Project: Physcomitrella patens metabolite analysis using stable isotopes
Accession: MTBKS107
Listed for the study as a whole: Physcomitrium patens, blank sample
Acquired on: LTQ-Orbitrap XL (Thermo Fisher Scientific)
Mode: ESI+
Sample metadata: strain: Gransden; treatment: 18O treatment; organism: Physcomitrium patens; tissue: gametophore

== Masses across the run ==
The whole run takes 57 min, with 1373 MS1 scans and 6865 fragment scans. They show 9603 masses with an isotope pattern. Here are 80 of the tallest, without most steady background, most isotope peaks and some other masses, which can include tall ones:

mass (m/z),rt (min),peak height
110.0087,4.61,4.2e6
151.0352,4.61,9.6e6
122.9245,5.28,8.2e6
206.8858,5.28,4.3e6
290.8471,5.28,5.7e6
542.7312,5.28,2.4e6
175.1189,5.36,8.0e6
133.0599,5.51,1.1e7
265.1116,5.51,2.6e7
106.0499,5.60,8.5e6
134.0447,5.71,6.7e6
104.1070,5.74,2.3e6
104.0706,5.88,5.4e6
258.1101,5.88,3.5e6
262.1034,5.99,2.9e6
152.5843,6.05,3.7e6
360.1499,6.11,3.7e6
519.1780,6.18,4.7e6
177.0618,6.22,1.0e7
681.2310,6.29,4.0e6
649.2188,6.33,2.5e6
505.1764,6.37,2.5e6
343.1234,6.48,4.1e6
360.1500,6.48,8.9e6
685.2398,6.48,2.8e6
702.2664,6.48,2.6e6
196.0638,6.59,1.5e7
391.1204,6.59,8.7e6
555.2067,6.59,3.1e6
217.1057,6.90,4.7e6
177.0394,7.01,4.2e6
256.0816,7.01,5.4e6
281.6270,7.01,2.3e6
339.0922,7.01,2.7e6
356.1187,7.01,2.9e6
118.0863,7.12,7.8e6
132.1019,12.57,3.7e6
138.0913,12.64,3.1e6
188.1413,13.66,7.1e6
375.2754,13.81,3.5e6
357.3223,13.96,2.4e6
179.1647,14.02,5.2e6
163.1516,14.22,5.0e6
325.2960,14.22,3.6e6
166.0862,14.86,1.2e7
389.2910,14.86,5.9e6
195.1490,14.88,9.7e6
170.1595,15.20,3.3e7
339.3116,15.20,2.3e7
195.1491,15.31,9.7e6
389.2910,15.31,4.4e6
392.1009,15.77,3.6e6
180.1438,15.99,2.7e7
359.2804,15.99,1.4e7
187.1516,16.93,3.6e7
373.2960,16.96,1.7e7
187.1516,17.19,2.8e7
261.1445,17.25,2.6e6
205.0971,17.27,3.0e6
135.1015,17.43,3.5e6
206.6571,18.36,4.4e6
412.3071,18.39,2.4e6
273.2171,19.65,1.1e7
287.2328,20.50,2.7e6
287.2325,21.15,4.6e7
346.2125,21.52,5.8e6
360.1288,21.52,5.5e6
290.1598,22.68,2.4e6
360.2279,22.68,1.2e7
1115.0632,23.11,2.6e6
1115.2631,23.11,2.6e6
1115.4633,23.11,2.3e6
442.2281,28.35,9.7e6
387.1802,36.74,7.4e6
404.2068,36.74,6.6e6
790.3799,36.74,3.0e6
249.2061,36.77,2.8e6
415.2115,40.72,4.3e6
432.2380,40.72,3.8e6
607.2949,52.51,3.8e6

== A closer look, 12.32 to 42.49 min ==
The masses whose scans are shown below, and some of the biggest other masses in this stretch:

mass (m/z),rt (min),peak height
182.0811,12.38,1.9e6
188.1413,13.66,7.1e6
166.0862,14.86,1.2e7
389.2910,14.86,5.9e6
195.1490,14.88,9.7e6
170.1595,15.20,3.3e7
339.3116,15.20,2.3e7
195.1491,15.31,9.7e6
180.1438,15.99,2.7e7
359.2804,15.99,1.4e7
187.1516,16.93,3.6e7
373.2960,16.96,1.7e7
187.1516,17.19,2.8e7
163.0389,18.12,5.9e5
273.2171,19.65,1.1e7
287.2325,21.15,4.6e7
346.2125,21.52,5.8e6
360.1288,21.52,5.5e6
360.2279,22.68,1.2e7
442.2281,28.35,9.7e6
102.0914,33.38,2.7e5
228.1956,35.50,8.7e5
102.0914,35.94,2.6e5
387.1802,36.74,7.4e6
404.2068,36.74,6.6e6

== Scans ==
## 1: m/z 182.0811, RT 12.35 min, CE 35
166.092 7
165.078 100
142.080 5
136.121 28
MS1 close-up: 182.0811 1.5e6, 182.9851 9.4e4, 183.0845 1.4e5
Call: The ion is C9H12NO3+. Estimated probability 0.90.

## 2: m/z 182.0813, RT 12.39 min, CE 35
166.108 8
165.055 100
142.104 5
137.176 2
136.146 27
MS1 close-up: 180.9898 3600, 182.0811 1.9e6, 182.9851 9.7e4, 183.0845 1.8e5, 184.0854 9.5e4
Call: The ion is C9H12NO3+. Estimated probability 0.98.

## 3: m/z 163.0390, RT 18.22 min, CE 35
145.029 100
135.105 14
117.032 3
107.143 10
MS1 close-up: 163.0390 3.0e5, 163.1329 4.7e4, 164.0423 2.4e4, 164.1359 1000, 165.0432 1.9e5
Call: The ion is C9H7O3+. Estimated probability 0.99.
Ranked candidates:
- Caffeic acid, O=C(O)C=Cc1ccc(O)c(O)c1 as [M+H-H2O]+ 0.26
- 2H-chromene-5,6-dione, O=C1C=CC2=C(C=CCO2)C1=O as [M+H]+ 0.03
- none of these 0.71

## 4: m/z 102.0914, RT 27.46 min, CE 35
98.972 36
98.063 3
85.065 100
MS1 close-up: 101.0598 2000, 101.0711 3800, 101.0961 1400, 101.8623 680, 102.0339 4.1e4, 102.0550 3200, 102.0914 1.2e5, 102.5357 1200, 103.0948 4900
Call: The ion is C5H12NO+. Estimated probability 0.98.

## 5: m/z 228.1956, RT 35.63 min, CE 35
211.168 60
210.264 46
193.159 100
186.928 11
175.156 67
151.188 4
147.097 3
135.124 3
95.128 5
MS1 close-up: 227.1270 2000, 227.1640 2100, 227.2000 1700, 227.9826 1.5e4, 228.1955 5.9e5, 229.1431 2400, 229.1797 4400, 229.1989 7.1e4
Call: The ion is C13H26NO2+. Estimated probability 0.99.

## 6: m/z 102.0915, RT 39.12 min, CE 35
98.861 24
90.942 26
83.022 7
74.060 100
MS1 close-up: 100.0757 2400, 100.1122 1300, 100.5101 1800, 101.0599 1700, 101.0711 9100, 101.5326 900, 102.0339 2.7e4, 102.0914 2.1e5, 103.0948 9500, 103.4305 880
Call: The ion is C5H12NO+. Estimated probability 1.00.

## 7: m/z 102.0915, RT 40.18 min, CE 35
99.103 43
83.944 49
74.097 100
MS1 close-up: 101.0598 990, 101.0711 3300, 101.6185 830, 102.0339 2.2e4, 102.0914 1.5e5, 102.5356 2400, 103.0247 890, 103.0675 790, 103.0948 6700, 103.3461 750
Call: The ion is C5H12NO+. Estimated probability 1.00.

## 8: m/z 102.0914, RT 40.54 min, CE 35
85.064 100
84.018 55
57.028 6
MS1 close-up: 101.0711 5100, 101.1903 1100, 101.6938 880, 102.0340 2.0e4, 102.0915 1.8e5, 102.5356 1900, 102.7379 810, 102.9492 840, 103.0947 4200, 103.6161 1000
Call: The ion is C5H12NO+. Estimated probability 0.96.

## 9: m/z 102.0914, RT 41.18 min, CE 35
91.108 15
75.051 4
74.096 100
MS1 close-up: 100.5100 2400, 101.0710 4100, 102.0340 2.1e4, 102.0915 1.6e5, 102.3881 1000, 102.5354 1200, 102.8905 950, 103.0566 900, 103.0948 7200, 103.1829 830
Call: The ion is C5H12NO+. Estimated probability 1.00.

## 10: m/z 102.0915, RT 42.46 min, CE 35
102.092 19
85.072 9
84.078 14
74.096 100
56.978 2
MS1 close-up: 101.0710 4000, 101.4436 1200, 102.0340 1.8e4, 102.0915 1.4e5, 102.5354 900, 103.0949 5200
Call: The ion is C5H12NO+. Estimated probability 1.00.

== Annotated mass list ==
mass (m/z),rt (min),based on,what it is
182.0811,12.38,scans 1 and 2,C9H12NO3+
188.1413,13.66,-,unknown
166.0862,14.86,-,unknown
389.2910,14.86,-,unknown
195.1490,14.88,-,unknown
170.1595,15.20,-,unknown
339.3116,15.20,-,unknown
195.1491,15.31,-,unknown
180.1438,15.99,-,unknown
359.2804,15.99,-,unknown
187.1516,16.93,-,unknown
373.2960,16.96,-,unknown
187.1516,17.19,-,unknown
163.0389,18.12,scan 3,C9H7O3+
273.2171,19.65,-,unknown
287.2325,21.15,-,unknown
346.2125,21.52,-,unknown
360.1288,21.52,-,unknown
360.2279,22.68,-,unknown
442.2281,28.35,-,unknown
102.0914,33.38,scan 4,C5H12NO+
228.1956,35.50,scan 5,C13H26NO2+
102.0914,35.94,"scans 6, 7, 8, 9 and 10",C5H12NO+
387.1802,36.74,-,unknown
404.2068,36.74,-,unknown